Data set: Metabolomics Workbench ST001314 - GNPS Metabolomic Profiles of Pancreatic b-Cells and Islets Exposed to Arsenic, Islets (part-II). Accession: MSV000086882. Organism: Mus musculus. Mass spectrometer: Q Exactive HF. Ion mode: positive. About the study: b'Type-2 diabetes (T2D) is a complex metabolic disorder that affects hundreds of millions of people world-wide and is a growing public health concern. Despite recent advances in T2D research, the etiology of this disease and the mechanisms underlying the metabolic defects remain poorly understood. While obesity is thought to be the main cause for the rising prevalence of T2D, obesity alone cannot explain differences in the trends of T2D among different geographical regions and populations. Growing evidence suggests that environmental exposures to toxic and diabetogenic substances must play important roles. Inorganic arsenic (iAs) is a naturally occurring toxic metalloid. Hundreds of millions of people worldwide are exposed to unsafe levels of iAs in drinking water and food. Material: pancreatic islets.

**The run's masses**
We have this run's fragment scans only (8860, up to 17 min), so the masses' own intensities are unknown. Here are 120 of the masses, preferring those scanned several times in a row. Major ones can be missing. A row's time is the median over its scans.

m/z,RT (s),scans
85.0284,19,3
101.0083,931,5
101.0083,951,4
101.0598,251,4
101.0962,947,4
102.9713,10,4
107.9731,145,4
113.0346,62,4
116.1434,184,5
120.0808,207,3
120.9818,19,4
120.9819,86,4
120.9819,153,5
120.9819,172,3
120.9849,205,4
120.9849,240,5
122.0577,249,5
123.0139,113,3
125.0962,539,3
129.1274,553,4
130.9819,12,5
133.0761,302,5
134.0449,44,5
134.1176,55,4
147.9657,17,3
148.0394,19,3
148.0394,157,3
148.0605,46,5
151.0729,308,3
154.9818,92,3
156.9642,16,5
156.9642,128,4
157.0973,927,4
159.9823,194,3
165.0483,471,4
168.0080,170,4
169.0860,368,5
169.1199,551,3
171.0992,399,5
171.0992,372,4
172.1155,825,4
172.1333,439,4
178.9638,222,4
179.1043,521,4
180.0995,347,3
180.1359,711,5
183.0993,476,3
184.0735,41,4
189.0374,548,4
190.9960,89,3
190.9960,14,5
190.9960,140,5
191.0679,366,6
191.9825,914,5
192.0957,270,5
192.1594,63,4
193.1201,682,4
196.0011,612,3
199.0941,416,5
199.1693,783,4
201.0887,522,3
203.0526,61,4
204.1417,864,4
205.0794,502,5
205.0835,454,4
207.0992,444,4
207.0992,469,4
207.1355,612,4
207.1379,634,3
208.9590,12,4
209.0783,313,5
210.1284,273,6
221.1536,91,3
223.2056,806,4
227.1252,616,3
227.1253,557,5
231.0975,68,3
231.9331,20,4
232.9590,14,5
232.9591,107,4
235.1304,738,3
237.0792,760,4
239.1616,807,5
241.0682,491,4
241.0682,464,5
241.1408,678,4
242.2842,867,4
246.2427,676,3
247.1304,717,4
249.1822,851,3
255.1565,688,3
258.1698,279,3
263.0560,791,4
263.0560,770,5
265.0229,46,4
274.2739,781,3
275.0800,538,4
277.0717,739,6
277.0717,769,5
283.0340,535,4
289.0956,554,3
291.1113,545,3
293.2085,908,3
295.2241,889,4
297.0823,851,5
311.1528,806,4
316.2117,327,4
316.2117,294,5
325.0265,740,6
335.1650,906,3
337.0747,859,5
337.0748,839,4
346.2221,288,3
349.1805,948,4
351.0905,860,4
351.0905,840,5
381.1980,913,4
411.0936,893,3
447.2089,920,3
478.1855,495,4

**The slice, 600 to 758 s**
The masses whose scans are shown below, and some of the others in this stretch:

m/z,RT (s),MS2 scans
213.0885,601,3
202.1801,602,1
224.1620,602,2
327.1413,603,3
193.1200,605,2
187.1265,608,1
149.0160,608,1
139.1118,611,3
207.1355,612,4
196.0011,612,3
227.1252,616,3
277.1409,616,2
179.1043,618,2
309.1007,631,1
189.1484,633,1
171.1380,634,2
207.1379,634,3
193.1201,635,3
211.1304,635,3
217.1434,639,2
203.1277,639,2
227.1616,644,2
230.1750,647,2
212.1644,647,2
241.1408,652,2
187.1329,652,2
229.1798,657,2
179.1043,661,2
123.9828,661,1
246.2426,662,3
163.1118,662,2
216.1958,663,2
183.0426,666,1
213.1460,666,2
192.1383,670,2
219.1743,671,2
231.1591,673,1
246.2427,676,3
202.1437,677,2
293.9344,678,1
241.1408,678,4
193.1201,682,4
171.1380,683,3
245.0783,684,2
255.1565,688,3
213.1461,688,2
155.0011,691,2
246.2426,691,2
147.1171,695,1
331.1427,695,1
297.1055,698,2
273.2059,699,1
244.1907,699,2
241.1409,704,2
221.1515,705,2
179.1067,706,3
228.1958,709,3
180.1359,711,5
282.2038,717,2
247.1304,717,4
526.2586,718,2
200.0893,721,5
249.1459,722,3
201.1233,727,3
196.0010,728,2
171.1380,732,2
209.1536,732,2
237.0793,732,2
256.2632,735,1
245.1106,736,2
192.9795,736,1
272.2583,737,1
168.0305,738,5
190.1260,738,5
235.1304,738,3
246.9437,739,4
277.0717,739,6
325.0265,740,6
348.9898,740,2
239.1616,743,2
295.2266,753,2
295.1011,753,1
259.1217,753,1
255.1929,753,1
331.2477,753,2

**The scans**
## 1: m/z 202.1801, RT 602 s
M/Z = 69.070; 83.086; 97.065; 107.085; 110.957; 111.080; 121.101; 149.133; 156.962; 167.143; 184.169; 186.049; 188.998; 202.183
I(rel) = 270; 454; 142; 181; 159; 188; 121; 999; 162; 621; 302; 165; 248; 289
Composition C11H24NO2+; not identified further. Estimated probability 1.00.
Annotated peaks:
69.070 C5H9+ (loss of C6H15NO2)
83.086 C6H11+ (loss of C5H13NO2)
97.065 C6H9O+
107.085 C8H11+
111.080 C7H11O+
121.101 C9H13+
149.133 C11H17+ (loss of 2 H2O + NH3)
167.143 C11H19O+ (loss of H2O + NH3)
184.169 C11H22NO+ (loss of H2O)

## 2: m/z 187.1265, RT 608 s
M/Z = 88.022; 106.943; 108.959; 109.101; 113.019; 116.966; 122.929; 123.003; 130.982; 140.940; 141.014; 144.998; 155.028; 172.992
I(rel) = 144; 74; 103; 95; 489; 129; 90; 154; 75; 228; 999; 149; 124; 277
Best ion formula, uncertain: C9H19N2S+. This spectrum alone may not be enough to confirm it. Some main peaks are unassigned, so the spectrum may be mixed.

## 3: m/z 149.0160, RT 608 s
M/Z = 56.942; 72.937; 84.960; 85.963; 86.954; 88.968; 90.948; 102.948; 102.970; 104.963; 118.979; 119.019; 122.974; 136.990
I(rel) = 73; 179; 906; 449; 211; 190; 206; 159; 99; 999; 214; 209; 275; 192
Reads as inorganic or metal-containing ion. Estimated probability 0.80.

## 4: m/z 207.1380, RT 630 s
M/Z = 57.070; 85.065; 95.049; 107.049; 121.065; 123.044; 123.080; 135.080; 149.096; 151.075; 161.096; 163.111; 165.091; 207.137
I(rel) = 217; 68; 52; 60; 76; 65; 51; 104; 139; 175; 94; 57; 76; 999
Composition C13H19O2+; not identified further. Estimated probability 1.00.
Annotated peaks:
57.070 C4H9+ (loss of C9H10O2)
85.065 C5H9O+ (loss of C8H10O)
95.049 C6H7O+ (loss of C7H12O)
107.049 C7H7O+ (loss of C6H12O)
121.065 C8H9O+ (loss of C5H10O)
123.044 C7H7O2+ (loss of C6H12)
123.080 C8H11O+ (loss of C5H8O)
135.080 C9H11O+ (loss of C4H8O)
149.096 C10H13O+ (loss of C3H6O)
151.075 C9H11O2+ (loss of C4H8)
161.096 C11H13O+ (loss of C2H6O)
163.111 C11H15O+ (loss of C2H4O)
165.091 C10H13O2+ (loss of C3H6)
207.137 C13H19O2+ (precursor)

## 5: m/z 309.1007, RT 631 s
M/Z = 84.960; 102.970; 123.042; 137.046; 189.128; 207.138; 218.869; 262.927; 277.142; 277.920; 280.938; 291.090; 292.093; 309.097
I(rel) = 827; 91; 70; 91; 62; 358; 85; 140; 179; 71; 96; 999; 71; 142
Losses from the precursor: H2O to 291.090.

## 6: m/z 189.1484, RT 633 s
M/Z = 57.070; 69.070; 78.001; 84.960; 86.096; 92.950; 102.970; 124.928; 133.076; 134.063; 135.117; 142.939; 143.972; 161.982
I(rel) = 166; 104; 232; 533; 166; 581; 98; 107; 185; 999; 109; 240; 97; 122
Losses from the precursor: 3 H2O to 135.117.

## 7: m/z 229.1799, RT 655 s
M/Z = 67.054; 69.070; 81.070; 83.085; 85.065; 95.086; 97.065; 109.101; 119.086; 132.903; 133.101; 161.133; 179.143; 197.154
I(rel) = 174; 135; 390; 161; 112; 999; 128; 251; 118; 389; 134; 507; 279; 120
C13H25O3+; most likely C13H24O3 as [M+H]+. No structure assigned. Estimated probability 0.92.
Annotated peaks:
67.054 C5H7+ (loss of C8H18O3)
69.070 C5H9+ (loss of C8H16O3)
81.070 C6H9+ (loss of C7H16O3)
83.085 C6H11+ (loss of C7H14O3)
85.065 C5H9O+ (loss of C8H16O2)
95.086 C7H11+ (loss of C6H14O3)
97.065 C6H9O+ (loss of C7H16O2)
109.101 C8H13+ (loss of C5H12O3)
119.086 C9H11+
133.101 C10H13+
161.133 C12H17+
179.143 C12H19O+
197.154 C12H21O2+ (loss of CH4O)

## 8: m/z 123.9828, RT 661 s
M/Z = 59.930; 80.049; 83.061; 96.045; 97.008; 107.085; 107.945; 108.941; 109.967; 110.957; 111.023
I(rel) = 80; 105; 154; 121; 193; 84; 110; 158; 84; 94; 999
No annotation.

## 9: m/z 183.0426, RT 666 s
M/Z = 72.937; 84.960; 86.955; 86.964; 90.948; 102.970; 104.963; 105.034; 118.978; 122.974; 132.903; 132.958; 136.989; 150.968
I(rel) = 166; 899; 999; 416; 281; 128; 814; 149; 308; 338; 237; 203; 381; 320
Unassigned.

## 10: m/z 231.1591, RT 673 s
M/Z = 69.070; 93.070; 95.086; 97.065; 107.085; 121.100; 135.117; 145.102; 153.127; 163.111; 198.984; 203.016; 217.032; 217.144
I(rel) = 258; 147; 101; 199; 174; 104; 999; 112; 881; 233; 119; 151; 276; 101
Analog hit: 10-Methoxy-10-oxodecanoic acid | COC(=O)CCCCCCCCC(=O)O | [M+H]+ | delta +14.0157 | +CH2. Formula C12H22O4, [M+H]+. The link is tentative.
Annotated peaks:
69.070 C5H9+ (loss of C7H14O4)
93.070 C7H9+
95.086 C7H11+ (loss of C5H12O4)
97.065 C6H9O+ (loss of C6H14O3)
107.085 C8H11+
121.100 C9H13+
135.117 C10H15+
145.102 C11H13+
153.127 C10H17O+ (loss of C2H6O3)
163.111 C11H15O+
217.144 C11H21O4+ (loss of CH2)

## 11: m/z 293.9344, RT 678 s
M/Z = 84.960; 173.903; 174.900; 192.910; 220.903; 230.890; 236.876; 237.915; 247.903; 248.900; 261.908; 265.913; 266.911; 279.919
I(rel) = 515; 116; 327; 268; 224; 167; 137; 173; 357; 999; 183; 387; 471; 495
Reads as inorganic or metal-containing ion. Estimated probability 0.80.

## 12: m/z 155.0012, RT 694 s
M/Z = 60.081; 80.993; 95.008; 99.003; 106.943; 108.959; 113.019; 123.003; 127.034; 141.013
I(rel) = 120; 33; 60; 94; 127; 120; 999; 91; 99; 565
Losses from the precursor: C2H6O to 108.959.

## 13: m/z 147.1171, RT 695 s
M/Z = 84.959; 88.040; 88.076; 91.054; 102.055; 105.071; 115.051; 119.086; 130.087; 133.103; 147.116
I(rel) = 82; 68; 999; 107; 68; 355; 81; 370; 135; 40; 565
Best ion formula, uncertain: C11H15+. May be an in-source fragment.

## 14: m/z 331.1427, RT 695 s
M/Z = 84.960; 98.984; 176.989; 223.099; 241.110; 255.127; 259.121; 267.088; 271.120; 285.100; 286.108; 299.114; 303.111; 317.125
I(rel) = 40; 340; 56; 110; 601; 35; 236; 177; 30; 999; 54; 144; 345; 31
Losses from the precursor: C2H4 to 303.111, C2H6O to 285.100.

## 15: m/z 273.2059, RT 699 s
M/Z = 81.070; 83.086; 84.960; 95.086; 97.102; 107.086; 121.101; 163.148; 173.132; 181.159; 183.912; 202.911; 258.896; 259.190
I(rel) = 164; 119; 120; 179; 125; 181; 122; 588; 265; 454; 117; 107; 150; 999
C15H29O4+; most likely C15H28O4 as [M+H]+. No structure assigned. Estimated probability 0.96.
Annotated peaks:
81.070 C6H9+ (loss of C9H20O4)
83.086 C6H11+ (loss of C9H18O4)
95.086 C7H11+ (loss of C8H18O4)
97.102 C7H13+ (loss of C8H16O4)
107.086 C8H11+
121.101 C9H13+
163.148 C12H19+
173.132 C13H17+
181.159 C12H21O+ (loss of C3H8O3)
259.190 C14H27O4+ (loss of CH2)
Structure candidates for C15H28O4 [M+H]+, most likely first:
Dimethyl brassylate, COC(=O)CCCCCCCCCCCC(=O)OC, p=15%
other, p=85%

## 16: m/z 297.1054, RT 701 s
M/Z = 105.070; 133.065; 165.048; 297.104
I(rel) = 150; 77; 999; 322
Best ion formula, uncertain: C17H17N2OS+. Estimated probability 0.89.
Annotated peaks:
105.070 C8H9+ (loss of C9H8N2OS)
133.065 C9H9O+ (loss of C8H8N2S)
165.048 C8H9N2S+ (loss of C9H8O)
297.104 C17H17N2OS+ (precursor)

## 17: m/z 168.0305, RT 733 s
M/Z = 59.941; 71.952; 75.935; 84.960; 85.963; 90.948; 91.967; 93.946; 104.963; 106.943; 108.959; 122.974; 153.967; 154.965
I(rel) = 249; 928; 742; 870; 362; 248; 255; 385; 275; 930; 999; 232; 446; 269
Reads as inorganic or metal-containing ion. Estimated probability 0.80.

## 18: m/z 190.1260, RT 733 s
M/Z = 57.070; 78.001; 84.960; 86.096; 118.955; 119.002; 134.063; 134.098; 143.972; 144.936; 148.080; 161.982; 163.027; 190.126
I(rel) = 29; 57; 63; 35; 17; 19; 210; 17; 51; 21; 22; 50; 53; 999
Best ion formula, uncertain: C9H20NOS+. Estimated probability 0.82.
Annotated peaks:
57.070 C4H9+ (loss of C5H11NOS)
78.001 CH4NOS+ (loss of C8H16)
86.096 C5H12N+ (loss of C4H8OS)
134.063 C5H12NOS+ (loss of C4H8)
190.126 C9H20NOS+ (precursor)

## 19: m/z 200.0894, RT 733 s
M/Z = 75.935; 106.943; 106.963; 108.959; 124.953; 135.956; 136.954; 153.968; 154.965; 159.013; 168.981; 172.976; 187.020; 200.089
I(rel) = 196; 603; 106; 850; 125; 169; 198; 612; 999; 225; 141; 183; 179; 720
Reads as inorganic or metal-containing ion. Estimated probability 0.80.

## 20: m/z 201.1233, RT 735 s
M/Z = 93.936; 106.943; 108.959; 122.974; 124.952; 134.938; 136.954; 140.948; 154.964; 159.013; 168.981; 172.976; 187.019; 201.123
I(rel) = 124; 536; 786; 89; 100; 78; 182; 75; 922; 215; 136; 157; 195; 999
Reads as inorganic or metal-containing ion. Estimated probability 0.80.

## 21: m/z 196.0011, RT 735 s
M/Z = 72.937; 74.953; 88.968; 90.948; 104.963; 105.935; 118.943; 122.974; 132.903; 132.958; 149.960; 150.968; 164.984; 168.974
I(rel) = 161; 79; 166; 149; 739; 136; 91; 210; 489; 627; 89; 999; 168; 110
Reads as inorganic or metal-containing ion. Estimated probability 0.80.

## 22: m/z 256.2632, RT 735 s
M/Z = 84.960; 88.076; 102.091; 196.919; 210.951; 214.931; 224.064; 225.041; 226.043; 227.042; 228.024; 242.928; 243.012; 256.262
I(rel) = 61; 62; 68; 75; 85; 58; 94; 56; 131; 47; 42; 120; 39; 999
Not annotated.

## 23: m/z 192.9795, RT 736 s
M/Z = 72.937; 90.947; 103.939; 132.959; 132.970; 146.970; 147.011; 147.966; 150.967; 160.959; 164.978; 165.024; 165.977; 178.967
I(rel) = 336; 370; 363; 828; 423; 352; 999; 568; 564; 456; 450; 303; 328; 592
Reads as inorganic or metal-containing ion. Estimated probability 0.80.

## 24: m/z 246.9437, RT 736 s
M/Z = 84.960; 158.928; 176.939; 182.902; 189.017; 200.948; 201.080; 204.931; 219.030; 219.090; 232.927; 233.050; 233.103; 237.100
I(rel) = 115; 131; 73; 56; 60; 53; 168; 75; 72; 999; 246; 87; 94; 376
Reads as inorganic or metal-containing ion. A better scan would help confirm this. Estimated probability 0.78.

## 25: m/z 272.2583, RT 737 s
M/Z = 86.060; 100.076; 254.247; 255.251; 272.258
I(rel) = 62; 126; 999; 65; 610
C16H34NO2+; most likely C16H33NO2 as [M+H]+. No structure assigned. Estimated probability 0.81.
Annotated peaks:
86.060 C4H8NO+ (loss of C12H26O)
100.076 C5H10NO+ (loss of C11H24O)
254.247 C16H32NO+ (loss of H2O)
272.258 C16H34NO2+ (precursor)
Structure candidates for C16H33NO2 [M+H]+, most likely first:
CCCCCCCCCCCCN1CCOC(O)C1 (in silico), p=11%
other, p=89%

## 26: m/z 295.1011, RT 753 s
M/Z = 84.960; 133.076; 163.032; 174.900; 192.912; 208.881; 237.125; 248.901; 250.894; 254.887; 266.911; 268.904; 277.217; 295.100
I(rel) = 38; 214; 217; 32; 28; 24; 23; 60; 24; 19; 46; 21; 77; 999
Unassigned.

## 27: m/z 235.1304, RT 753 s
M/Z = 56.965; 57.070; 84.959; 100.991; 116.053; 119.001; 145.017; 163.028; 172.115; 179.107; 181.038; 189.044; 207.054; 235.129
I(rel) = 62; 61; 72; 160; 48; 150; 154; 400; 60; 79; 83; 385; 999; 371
Best ion formula, uncertain: C12H20NaO3+. This spectrum alone may not be enough to confirm it. Some main peaks are unassigned, so the spectrum may be mixed.

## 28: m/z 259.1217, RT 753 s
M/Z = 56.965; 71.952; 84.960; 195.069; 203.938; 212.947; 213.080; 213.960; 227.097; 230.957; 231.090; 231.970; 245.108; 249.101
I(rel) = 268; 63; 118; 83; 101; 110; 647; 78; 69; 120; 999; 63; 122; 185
Losses from the precursor: C2H4 to 231.090, C2H6O to 213.080.

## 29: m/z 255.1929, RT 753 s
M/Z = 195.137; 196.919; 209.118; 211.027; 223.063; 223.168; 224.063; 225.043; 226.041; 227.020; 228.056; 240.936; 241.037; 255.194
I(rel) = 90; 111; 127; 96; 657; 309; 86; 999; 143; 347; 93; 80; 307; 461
Likely magnesium adduct ion: MgC15H28Na+. Estimated probability 0.95.

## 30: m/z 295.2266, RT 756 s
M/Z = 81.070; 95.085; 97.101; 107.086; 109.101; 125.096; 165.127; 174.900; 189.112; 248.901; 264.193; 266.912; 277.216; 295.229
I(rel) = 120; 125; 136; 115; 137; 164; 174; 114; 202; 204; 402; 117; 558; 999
Losses from the precursor: H2O to 277.216.

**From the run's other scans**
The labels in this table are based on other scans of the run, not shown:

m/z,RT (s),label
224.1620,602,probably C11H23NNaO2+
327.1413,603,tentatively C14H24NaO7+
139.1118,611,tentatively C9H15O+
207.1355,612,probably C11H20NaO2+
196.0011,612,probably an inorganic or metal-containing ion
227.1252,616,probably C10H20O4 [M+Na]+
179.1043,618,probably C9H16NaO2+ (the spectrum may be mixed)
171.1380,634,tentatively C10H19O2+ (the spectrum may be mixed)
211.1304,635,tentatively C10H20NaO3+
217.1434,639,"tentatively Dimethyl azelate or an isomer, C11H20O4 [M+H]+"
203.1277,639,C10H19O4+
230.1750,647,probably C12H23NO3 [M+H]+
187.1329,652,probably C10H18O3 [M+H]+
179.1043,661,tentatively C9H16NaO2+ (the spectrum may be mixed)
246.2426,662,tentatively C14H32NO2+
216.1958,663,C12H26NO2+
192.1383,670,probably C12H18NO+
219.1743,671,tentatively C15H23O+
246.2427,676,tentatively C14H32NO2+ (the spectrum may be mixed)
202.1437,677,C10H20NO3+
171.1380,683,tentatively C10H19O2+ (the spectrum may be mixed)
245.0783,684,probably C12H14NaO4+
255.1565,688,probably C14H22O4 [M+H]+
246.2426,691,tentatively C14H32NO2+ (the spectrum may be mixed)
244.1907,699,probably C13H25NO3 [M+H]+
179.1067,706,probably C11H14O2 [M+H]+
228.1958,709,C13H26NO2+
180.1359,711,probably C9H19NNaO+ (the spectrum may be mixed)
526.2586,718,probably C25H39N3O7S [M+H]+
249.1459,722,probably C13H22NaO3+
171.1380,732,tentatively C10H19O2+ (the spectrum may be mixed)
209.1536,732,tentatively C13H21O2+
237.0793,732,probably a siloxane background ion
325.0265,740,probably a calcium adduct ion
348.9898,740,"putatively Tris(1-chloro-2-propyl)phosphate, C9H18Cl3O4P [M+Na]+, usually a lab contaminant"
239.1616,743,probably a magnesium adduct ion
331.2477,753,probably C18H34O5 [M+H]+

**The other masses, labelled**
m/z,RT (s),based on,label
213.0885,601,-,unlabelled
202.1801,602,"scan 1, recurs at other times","C11H24NO2+ (perhaps background, or a peak's tail)"
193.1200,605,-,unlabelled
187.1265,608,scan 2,tentatively C9H19N2S+ (the spectrum may be mixed)
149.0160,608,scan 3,probably an inorganic or metal-containing ion
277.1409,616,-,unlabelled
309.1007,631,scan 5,unlabelled
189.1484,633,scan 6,unlabelled
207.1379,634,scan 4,C13H19O2+
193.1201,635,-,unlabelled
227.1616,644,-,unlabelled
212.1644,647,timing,probably [M+H-H2O]+ of the molecule that gives 230.1750 (C12H23NO3)
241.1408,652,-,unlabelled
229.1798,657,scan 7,probably C13H24O3 [M+H]+
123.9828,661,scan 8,unlabelled
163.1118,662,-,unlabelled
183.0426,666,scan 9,unlabelled
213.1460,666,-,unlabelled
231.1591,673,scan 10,probably C12H22O4 [M+H]+
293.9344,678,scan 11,probably an inorganic or metal-containing ion
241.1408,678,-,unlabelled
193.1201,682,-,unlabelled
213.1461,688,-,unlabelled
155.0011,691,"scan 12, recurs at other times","unlabelled (perhaps background, or a peak's tail)"
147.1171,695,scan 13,tentatively C11H15+
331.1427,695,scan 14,unlabelled
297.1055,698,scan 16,tentatively C17H17N2OS+
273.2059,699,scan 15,probably C15H28O4 [M+H]+
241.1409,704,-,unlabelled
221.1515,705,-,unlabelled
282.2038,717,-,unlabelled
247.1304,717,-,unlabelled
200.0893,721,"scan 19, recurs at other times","probably an inorganic or metal-containing ion (perhaps background, or a peak's tail)"
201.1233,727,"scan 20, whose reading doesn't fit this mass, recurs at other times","unlabelled (perhaps background, or a peak's tail)"
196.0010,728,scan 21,probably an inorganic or metal-containing ion
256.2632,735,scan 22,unlabelled
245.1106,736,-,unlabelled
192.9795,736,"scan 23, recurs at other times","probably an inorganic or metal-containing ion (perhaps background, or a peak's tail)"
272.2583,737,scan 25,probably C16H33NO2 [M+H]+
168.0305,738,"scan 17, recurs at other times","probably an inorganic or metal-containing ion (perhaps background, or a peak's tail)"
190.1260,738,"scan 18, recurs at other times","tentatively C9H20NOS+ (perhaps background, or a peak's tail)"
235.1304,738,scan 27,tentatively C12H20NaO3+ (the spectrum may be mixed)
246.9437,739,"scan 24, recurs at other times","probably an inorganic or metal-containing ion (perhaps background, or a peak's tail)"
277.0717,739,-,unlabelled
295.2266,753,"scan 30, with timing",probably [M+H-2H2O]+ of the molecule that gives 331.2477 (C18H34O5)
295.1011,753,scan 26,unlabelled
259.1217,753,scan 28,unlabelled
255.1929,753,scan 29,probably a magnesium adduct ion

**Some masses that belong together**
- At 647 s, 2 masses probably come from one molecule, C12H23NO3: 230.1750 [M+H]+ and 212.1644 [M+H-H2O]+.
- At 753 s, 2 masses probably come from one molecule, C18H34O5: 331.2477 [M+H]+ and 295.2266 [M+H-2H2O]+.